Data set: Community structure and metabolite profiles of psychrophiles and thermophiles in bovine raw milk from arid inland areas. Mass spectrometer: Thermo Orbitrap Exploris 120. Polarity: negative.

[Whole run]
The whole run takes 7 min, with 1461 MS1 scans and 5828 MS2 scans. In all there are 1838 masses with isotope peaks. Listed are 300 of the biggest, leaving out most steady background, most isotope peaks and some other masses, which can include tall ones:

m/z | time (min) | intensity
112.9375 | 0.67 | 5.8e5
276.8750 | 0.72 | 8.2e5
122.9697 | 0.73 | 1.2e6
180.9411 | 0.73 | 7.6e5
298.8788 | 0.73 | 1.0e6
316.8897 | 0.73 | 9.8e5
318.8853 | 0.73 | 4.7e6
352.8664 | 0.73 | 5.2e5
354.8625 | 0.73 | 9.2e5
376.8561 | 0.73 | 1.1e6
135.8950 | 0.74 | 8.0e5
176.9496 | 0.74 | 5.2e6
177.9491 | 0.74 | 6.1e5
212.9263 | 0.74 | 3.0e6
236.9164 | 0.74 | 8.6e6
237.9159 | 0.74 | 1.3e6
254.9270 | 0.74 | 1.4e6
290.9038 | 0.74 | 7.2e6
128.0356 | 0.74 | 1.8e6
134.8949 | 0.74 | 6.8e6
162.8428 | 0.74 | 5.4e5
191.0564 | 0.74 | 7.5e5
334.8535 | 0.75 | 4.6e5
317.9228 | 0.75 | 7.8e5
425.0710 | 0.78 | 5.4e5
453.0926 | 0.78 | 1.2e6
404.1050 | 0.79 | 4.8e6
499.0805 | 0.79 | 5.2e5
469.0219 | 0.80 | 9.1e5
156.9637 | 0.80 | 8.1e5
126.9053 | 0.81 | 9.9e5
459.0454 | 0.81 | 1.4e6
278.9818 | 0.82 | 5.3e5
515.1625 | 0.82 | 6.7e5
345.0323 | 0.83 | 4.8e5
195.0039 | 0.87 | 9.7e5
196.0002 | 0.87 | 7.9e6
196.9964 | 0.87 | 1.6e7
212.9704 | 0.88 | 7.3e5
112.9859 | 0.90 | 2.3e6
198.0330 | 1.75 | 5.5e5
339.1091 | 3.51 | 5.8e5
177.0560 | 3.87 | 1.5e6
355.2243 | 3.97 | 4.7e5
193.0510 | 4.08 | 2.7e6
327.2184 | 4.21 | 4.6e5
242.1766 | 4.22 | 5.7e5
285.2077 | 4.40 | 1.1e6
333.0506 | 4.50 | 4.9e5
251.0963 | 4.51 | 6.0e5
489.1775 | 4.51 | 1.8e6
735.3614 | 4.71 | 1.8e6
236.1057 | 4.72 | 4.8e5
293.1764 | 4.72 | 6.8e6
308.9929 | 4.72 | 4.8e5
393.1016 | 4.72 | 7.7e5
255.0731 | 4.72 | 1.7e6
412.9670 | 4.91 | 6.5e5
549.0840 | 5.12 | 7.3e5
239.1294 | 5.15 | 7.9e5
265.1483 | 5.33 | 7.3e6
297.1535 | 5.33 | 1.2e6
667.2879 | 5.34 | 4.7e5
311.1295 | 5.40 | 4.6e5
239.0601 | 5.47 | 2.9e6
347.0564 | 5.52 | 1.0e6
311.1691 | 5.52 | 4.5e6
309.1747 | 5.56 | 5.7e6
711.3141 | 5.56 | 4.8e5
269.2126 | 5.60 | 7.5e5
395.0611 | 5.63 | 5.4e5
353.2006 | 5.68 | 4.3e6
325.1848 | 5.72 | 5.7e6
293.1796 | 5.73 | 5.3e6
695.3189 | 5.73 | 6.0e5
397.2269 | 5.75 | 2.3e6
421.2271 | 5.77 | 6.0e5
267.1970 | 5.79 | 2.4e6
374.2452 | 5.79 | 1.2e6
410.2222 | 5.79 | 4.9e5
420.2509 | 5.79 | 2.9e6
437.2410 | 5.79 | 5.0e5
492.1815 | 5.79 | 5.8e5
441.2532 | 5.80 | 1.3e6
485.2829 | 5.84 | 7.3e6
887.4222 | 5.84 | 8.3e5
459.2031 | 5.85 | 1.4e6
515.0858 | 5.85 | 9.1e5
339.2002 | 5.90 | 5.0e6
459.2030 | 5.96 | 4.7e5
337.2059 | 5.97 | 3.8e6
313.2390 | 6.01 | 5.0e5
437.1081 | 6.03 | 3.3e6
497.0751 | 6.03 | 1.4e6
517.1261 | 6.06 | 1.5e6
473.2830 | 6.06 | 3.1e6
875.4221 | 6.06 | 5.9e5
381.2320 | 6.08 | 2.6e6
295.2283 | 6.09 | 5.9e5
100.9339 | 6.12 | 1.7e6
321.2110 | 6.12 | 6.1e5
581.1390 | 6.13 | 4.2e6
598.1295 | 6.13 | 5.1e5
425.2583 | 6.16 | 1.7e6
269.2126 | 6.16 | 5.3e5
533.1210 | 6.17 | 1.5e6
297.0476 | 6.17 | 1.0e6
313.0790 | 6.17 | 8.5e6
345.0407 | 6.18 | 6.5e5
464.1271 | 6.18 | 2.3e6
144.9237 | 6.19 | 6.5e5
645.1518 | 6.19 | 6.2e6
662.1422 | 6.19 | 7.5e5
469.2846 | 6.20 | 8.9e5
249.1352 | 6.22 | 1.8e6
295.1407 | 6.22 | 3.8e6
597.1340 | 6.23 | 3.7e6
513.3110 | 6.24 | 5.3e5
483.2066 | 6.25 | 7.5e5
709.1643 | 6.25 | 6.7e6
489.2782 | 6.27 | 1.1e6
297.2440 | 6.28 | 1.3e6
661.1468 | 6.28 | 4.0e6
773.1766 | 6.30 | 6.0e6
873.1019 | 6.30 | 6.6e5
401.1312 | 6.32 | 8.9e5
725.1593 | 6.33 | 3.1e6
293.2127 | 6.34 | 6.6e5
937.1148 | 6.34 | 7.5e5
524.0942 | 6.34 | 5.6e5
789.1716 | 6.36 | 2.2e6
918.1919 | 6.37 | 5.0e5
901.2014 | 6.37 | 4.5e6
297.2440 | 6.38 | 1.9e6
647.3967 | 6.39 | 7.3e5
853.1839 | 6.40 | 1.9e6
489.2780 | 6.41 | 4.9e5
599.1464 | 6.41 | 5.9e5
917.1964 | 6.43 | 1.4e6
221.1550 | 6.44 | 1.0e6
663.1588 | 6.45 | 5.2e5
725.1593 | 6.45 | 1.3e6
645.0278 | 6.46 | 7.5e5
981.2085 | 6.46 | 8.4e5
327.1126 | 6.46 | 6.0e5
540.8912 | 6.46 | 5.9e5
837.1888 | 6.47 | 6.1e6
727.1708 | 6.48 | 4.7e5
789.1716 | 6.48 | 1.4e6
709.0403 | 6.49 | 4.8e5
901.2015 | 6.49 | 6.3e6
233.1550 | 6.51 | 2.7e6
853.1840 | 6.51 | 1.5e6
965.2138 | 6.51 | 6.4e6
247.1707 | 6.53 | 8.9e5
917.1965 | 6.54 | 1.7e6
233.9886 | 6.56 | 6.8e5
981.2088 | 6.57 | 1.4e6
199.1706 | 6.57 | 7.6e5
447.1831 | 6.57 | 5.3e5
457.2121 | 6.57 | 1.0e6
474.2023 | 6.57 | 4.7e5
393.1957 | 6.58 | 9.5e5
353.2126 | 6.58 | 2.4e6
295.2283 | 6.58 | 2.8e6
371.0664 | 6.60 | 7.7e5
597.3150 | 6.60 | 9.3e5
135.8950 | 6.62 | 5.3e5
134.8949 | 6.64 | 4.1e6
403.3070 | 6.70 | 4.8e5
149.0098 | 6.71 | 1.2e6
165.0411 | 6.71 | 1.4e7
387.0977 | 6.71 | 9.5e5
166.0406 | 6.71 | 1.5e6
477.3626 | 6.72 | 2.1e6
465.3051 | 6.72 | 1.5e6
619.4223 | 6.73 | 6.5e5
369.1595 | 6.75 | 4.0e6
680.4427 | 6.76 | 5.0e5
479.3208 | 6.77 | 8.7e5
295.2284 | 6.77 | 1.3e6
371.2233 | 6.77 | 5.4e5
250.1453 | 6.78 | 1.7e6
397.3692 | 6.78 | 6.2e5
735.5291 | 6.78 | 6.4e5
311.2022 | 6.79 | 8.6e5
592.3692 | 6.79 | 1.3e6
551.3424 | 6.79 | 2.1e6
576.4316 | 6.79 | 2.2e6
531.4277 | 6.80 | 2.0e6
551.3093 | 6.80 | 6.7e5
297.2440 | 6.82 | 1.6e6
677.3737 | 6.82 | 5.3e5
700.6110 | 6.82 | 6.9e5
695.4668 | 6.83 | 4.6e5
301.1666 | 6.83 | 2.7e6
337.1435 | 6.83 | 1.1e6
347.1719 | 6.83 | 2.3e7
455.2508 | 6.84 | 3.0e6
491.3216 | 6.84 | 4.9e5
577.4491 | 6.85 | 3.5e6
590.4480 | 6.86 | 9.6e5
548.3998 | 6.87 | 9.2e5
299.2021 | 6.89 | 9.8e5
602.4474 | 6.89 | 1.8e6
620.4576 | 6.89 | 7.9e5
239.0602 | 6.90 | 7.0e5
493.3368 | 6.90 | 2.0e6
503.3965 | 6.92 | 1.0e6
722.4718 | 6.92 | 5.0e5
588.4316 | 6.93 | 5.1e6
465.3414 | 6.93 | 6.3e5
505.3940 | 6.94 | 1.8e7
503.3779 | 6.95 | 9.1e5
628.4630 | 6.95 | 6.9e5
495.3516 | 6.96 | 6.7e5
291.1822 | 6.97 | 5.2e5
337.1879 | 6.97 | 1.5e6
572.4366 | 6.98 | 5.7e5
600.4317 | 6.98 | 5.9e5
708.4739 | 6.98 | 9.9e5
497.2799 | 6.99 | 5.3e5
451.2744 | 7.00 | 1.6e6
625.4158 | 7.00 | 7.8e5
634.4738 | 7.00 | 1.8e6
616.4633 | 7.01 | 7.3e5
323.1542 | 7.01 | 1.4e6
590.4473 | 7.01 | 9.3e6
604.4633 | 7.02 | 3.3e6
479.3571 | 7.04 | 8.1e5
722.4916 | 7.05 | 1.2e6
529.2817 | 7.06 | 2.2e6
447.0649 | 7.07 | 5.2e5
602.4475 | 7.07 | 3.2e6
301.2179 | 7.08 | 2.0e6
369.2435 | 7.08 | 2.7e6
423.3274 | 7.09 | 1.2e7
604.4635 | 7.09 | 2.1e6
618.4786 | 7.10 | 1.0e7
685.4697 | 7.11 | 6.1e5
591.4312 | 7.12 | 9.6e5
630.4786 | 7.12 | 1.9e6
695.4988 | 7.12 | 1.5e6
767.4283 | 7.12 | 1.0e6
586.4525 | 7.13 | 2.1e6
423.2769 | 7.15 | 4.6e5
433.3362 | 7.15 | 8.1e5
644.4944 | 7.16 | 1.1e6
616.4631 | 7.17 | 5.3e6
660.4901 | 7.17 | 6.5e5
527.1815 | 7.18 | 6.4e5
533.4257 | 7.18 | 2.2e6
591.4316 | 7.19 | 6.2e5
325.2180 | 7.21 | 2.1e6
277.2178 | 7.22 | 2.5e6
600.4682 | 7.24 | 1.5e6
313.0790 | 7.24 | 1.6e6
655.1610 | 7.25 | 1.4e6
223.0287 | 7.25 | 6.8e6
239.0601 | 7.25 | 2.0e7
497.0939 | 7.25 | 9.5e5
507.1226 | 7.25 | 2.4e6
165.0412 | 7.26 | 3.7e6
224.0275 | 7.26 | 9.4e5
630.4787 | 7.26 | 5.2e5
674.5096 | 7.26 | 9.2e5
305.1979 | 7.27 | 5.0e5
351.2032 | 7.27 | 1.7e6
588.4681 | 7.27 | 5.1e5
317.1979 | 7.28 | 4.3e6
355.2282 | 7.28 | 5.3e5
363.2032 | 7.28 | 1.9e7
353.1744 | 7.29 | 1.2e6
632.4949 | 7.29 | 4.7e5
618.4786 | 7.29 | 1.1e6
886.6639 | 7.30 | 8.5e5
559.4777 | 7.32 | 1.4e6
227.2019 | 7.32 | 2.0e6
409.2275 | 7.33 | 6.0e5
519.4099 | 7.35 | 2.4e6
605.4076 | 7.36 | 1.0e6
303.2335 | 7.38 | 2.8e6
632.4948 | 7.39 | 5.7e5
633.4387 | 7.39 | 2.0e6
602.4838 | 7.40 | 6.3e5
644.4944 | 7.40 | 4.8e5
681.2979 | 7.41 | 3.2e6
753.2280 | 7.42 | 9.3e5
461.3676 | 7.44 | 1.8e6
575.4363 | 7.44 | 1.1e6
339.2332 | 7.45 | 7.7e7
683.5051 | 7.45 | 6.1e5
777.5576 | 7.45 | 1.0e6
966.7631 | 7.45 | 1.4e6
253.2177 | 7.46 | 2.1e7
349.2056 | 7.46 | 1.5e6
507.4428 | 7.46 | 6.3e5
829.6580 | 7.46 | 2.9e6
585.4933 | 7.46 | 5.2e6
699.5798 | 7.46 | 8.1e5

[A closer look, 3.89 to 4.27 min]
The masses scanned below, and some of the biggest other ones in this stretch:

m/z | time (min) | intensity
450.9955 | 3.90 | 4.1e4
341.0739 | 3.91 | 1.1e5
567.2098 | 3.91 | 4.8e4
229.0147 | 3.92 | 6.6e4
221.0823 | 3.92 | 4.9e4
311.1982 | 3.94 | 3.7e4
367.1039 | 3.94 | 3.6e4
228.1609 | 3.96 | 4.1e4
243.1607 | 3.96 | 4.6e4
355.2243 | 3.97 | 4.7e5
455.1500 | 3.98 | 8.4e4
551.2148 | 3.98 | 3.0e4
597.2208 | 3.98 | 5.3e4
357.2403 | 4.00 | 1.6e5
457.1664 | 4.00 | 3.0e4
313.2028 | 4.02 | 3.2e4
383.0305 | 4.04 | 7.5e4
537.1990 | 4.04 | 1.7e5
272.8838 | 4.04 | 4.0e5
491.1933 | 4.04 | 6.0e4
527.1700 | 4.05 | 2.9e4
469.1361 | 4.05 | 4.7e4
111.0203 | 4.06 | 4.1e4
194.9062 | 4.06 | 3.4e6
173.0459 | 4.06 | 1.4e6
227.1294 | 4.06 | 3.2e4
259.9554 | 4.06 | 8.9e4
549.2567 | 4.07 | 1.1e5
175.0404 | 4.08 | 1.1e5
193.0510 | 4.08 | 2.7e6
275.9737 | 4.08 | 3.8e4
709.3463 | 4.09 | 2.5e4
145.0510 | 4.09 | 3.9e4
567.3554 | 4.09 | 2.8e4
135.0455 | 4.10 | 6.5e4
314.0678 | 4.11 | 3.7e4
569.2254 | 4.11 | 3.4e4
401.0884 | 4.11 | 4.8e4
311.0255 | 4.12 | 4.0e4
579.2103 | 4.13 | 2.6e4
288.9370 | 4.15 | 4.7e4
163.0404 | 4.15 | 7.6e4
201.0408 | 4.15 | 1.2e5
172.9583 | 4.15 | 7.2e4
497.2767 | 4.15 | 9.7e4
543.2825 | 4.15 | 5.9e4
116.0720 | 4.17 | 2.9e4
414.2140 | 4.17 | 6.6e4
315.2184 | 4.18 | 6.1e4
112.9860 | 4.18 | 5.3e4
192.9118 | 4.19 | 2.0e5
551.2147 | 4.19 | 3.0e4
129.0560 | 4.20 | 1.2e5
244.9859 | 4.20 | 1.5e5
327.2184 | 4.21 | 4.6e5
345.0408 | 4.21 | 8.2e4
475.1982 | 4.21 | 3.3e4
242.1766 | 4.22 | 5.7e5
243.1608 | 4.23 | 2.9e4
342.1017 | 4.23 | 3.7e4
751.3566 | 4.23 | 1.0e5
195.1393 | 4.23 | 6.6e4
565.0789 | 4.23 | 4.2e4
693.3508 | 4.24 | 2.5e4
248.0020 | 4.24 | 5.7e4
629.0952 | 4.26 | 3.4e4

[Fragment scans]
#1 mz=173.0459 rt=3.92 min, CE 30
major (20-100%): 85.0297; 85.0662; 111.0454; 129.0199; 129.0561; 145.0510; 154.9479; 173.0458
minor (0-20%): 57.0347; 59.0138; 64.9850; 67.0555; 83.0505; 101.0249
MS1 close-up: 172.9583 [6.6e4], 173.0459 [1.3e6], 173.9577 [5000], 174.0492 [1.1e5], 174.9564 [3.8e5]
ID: The ion is C7H9O5-.
Peak assignments: 173.0458 = precursor | 145.0510 = C6H9O4- loss of CO | 129.0561 = C6H9O3- loss of CO2 | 129.0199 = C5H5O4- loss of C2H4O | 111.0454 = C6H7O2- loss of CH2O3 | 101.0249 = C4H5O3- loss of C3H4O2 | 85.0662 = C5H9O- loss of C2O4 | 85.0297 = C4H5O2- loss of C3H4O3 | 83.0505 = C5H7O- loss of C2H2O4 | 67.0555 = C5H7- | 59.0138 = C2H3O2- | 57.0347 = C3H5O-

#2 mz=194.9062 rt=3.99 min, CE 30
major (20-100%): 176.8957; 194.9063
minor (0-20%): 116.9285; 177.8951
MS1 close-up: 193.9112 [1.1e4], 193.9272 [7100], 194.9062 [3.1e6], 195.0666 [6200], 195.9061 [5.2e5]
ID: Likely inorganic or metal-containing ion.

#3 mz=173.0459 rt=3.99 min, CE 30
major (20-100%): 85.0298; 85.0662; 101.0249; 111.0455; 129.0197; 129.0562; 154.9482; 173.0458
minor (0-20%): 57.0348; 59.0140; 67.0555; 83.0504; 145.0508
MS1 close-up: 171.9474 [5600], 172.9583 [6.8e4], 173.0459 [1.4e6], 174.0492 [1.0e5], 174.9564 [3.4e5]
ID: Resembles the [M-H]- spectrum of 3-Hydroxyglutaric acid (O=C(O)CC(O)CC(=O)O, m/z 147.0299); the precursor differs by +C2H2. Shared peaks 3, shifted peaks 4. Likely C7H10O5, observed as [M-H]-. The formula is firmer than the structure.
Peak assignments: 173.0458 = precursor | 129.0562 = C6H9O3- loss of CO2 | 129.0197 = C5H5O4- loss of C2H4O | 111.0455 = C6H7O2- loss of CH2O3 | 101.0249 = C4H5O3- loss of C3H4O2 | 85.0298 = C4H5O2- loss of C3H4O3 | 83.0504 = C5H7O- loss of C2H2O4 | 67.0555 = C5H7- | 59.0140 = C2H3O2- | 57.0348 = C3H5O-

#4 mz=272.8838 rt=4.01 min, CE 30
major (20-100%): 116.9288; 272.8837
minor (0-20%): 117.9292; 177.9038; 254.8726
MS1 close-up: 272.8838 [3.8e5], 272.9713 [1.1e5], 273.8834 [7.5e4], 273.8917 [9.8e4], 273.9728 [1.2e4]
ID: Likely inorganic or metal-containing ion.

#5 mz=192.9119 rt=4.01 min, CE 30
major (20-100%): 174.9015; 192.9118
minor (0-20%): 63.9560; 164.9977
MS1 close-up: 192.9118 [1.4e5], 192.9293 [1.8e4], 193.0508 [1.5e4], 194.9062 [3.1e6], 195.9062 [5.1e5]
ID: Likely inorganic or metal-containing ion. This scan alone may not settle the call.

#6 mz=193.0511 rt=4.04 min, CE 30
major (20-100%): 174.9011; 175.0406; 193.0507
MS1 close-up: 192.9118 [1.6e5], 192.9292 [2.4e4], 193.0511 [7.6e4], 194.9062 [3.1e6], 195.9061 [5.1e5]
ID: The ion is C10H9O4-.
Structure candidates for C10H10O4 [M-H]-, most likely first: O=C1c2c(O)cccc2C(O)CC1O (0.06) | Botrytone, O=C1CCC(O)c2c(O)ccc(O)c21 (0.04) | none of these (0.90)
Peak assignments: 193.0507 = precursor | 175.0406 = C10H7O3- loss of H2O

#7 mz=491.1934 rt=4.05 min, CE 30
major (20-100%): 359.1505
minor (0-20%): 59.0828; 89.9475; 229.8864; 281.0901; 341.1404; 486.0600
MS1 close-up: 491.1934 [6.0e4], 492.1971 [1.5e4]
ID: Best ion formula, uncertain: C25H31O10-.
Structure candidates for C25H32O10 [M-H]-, most likely first: Schizandriside, COc1cc(C2c3cc(O)c(OC)cc3CC(CO)C2COC2OCC(O)C(O)C2O)ccc1O (0.13) | none of these (0.87)
Peak assignments: 359.1505 = C20H23O6- | 341.1404 = C20H21O5-

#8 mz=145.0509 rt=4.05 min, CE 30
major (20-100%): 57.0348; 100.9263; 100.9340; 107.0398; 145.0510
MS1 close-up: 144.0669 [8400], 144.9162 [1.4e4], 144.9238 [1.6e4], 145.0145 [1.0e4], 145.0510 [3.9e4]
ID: The ion is C6H9O4-. Much of the strong signal is not assigned to this ion. The spectrum may be mixed.

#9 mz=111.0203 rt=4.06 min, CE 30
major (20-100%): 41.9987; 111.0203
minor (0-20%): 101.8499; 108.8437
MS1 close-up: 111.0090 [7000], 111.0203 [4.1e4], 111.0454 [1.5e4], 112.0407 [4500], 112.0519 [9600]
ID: C4H3N2O2-; most likely C4H4N2O2 as [M-H]-. No structure assigned.
Structure candidates for C4H4N2O2 [M-H]-, most likely first: Uracil, O=c1cc[nH]c(=O)[nH]1 (0.43) | 4-methylidenepyrazolidine-3,5-dione, C=C1C(=O)NNC1=O (0.04) | none of these (0.53)
Peak assignments: 111.0203 = precursor | 41.9987 = CNO- loss of C3H3NO

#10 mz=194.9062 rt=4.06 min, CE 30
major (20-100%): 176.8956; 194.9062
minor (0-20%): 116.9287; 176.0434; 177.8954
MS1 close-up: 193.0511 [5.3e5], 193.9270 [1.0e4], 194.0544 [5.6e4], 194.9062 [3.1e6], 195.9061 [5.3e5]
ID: Likely inorganic or metal-containing ion.

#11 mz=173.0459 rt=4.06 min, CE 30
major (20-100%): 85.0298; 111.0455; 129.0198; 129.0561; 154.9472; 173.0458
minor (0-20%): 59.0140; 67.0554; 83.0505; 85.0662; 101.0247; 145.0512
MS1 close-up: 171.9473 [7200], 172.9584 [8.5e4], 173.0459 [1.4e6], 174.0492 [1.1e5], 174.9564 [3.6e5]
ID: The ion is C7H9O5-.
Peak assignments: 173.0458 = precursor | 145.0512 = C6H9O4- loss of CO | 129.0561 = C6H9O3- loss of CO2 | 129.0198 = C5H5O4- loss of C2H4O | 111.0455 = C6H7O2- loss of CH2O3 | 101.0247 = C4H5O3- loss of C3H4O2 | 85.0662 = C5H9O- loss of C2O4 | 85.0298 = C4H5O2- loss of C3H4O3 | 83.0505 = C5H7O- loss of C2H2O4 | 67.0554 = C5H7- | 59.0140 = C2H3O2-

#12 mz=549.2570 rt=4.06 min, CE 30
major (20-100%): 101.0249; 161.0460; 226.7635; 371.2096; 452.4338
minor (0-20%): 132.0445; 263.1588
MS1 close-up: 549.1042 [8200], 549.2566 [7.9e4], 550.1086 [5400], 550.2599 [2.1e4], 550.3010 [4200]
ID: Best ion formula, uncertain: C25H41O13-.
Peak assignments: 371.2096 = C19H31O7- | 161.0460 = C6H9O5- | 101.0249 = C4H5O3-

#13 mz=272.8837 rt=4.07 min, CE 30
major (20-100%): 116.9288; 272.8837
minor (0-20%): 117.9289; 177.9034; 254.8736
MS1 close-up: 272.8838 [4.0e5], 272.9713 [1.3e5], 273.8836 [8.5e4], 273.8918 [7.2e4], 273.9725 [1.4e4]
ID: Likely inorganic or metal-containing ion.

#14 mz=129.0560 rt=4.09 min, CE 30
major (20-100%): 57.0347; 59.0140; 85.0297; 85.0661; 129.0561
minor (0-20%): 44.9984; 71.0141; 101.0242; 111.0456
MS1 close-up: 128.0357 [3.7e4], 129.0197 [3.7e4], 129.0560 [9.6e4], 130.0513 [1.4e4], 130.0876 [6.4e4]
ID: The ion is C6H9O3-.
Peak assignments: 129.0561 = precursor | 111.0456 = C6H7O2- loss of H2O | 101.0242 = C4H5O3- loss of C2H4 | 85.0661 = C5H9O- loss of CO2 | 85.0297 = C4H5O2- loss of C2H4O | 71.0141 = C3H3O2- loss of C3H6O | 59.0140 = C2H3O2- loss of C4H6O | 57.0347 = C3H5O- loss of C3H4O2 | 44.9984 = CHO2- loss of C5H8O

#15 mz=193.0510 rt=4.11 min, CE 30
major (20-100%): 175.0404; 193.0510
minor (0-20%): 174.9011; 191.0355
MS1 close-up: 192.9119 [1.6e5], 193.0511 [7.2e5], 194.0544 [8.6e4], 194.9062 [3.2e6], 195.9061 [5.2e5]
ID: C10H9O4-; most likely C10H10O4 as [M-H]-. No structure assigned.
Peak assignments: 193.0510 = precursor | 175.0404 = C10H7O3- loss of H2O

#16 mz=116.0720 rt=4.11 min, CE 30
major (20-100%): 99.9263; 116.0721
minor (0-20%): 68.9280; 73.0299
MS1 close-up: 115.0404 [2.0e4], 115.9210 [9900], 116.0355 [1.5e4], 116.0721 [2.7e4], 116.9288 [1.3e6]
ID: C5H10NO2-; most likely C5H11NO2 as [M-H]-. No structure assigned.

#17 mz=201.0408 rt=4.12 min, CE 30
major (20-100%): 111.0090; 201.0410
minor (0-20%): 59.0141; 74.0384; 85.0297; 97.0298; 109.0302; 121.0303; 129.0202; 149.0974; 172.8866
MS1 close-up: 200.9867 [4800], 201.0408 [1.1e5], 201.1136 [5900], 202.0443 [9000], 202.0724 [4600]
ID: The ion is C8H9O6-.
Peak assignments: 201.0410 = precursor | 129.0202 = C5H5O4- loss of C3H4O2 | 121.0303 = C7H5O2- loss of CH4O4 | 111.0090 = C5H3O3- loss of C3H6O3 | 109.0302 = C6H5O2- loss of C2H4O4 | 97.0298 = C5H5O2- | 85.0297 = C4H5O2- | 59.0141 = C2H3O2-

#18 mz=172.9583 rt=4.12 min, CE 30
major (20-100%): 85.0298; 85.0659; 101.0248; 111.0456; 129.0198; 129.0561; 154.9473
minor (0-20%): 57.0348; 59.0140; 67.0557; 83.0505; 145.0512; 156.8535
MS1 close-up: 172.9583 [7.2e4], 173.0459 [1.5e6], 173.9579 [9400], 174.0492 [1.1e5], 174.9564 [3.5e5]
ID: No confident match or formula. The spectrum may be mixed.

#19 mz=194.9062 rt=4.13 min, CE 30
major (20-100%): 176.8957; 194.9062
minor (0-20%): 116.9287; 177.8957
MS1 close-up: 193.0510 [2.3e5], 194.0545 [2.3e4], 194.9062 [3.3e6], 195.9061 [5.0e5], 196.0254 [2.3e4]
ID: Likely inorganic or metal-containing ion.

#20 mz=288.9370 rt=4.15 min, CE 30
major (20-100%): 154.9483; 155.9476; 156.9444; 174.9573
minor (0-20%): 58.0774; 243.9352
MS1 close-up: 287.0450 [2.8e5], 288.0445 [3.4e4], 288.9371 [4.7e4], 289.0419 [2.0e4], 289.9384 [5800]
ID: Likely inorganic or metal-containing ion.

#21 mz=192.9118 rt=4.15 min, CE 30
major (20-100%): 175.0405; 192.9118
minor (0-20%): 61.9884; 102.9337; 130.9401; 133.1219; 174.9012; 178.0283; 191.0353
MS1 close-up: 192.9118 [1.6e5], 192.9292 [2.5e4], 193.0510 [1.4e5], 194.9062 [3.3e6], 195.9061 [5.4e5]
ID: Likely inorganic or metal-containing ion. This scan alone may not settle the call. The spectrum may be mixed.

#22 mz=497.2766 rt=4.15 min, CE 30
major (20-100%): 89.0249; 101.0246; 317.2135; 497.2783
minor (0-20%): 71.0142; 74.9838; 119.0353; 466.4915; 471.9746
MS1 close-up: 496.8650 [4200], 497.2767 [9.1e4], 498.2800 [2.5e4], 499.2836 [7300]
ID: Best ion formula, uncertain: C26H41O9-.
Peak assignments: 497.2783 = precursor | 317.2135 = C20H29O3- | 119.0353 = C4H7O4- | 101.0246 = C4H5O3- | 89.0249 = C3H5O3- | 71.0142 = C3H3O2-

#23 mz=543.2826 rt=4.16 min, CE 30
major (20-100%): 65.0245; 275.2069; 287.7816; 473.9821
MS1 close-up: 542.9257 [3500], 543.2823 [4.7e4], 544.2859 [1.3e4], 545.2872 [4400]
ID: Best ion formula, uncertain: C27H43O11-. This ion alone may not settle the call. Much of the strong signal is not assigned to this ion.

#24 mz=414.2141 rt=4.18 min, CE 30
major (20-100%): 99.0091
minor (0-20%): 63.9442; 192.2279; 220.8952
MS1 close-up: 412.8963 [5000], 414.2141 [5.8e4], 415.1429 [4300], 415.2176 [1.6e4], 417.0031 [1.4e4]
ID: Best ion formula, uncertain: C20H32NO8-.
Peak assignments: 99.0091 = C4H3O3-

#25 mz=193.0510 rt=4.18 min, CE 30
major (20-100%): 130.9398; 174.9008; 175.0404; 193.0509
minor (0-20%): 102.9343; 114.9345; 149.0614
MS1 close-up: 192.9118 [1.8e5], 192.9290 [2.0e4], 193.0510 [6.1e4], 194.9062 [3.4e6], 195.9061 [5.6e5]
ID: Best ion formula, uncertain: C10H9O4-. The spectrum may be mixed.

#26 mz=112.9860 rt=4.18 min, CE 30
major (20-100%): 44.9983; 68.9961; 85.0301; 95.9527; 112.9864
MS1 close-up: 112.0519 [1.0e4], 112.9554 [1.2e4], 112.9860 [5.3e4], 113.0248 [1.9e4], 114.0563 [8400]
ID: The ion is C2F3O2-. Much of the strong signal is not assigned to this ion.

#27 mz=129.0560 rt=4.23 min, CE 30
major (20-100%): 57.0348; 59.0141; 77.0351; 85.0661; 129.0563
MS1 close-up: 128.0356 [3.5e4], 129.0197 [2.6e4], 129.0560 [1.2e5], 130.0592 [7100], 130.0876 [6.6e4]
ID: The ion is C6H9O3-.
Peak assignments: 129.0563 = precursor | 85.0661 = C5H9O- loss of CO2 | 59.0141 = C2H3O2- loss of C4H6O | 57.0348 = C3H5O- loss of C3H4O2

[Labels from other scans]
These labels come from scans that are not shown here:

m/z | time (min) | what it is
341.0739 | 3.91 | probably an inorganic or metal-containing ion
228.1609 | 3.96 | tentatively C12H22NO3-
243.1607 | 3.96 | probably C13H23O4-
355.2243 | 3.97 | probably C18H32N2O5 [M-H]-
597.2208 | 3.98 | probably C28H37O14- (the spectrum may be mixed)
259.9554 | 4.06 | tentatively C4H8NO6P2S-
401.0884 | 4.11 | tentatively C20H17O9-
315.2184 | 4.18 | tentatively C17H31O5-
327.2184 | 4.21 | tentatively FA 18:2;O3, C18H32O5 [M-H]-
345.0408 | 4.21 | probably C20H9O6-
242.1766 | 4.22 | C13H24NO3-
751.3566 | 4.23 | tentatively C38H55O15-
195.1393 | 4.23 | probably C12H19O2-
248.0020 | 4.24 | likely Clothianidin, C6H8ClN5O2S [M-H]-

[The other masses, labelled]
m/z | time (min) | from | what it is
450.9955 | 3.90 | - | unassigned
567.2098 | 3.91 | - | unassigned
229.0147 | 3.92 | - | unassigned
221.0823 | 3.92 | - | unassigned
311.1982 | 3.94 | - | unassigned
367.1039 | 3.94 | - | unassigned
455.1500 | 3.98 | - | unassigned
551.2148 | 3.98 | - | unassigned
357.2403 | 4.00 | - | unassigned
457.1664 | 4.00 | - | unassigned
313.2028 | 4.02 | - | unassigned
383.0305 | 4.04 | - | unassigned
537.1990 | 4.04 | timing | probably [M+HCOO]- of the molecule that gives 491.1933 (tentatively C25H32O10)
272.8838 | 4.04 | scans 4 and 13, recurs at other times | probably an inorganic or metal-containing ion (perhaps background, or a peak's tail)
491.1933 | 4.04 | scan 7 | tentatively C25H31O10-, which with 537.1990 and 527.1700 fits [M-H]- of C25H32O10
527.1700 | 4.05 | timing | probably [M+Cl]- of the molecule that gives 491.1933 (tentatively C25H32O10)
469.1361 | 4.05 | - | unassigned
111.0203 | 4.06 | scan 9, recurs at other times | probably C4H4N2O2 [M-H]- (perhaps background, or a peak's tail)
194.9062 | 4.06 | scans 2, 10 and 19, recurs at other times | probably an inorganic or metal-containing ion (perhaps background, or a peak's tail)
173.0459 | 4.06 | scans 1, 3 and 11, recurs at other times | probably C7H10O5 [M-H]- (perhaps background, or a peak's tail)
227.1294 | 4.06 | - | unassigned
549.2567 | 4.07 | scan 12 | tentatively C25H41O13-
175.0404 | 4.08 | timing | probably [M-H-H2O]- of the molecule that gives 193.0510 (C10H10O4)
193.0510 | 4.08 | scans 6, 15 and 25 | probably C10H10O4 [M-H]-
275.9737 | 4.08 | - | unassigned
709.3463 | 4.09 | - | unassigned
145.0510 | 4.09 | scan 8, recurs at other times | probably C6H9O4- (the spectrum may be mixed) (perhaps background, or a peak's tail)
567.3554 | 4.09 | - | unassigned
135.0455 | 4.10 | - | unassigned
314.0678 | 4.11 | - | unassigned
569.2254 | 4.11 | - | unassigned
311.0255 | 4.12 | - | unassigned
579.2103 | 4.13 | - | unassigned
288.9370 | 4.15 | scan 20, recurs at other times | probably an inorganic or metal-containing ion (perhaps background, or a peak's tail)
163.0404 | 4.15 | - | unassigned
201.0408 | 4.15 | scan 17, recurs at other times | C8H9O6- (perhaps background, or a peak's tail)
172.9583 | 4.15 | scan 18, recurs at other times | unassigned (perhaps background, or a peak's tail)
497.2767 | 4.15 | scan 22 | tentatively C26H41O9-
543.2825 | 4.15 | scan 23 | tentatively C27H43O11- (the spectrum may be mixed)
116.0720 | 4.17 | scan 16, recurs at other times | probably C5H11NO2 [M-H]- (perhaps background, or a peak's tail)
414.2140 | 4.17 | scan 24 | tentatively C20H32NO8-
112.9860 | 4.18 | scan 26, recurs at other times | probably C2F3O2- (the spectrum may be mixed) (perhaps background, or a peak's tail)
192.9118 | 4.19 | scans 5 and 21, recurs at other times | probably an inorganic or metal-containing ion (perhaps background, or a peak's tail)
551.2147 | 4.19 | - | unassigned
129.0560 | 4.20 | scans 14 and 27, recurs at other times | C6H9O3- (perhaps background, or a peak's tail)
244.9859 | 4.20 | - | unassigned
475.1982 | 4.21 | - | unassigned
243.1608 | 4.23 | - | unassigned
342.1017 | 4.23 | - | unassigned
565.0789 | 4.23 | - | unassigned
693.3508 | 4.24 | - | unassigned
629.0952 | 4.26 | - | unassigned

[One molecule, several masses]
- At 4.04 min, 3 masses probably come from one molecule, C25H32O10: 491.1933 [M-H]-, 537.1990 [M+HCOO]- and 527.1700 [M+Cl]-.
- At 4.08 min, 2 masses probably come from one molecule, C10H10O4: 193.0510 [M-H]- and 175.0404 [M-H-H2O]-.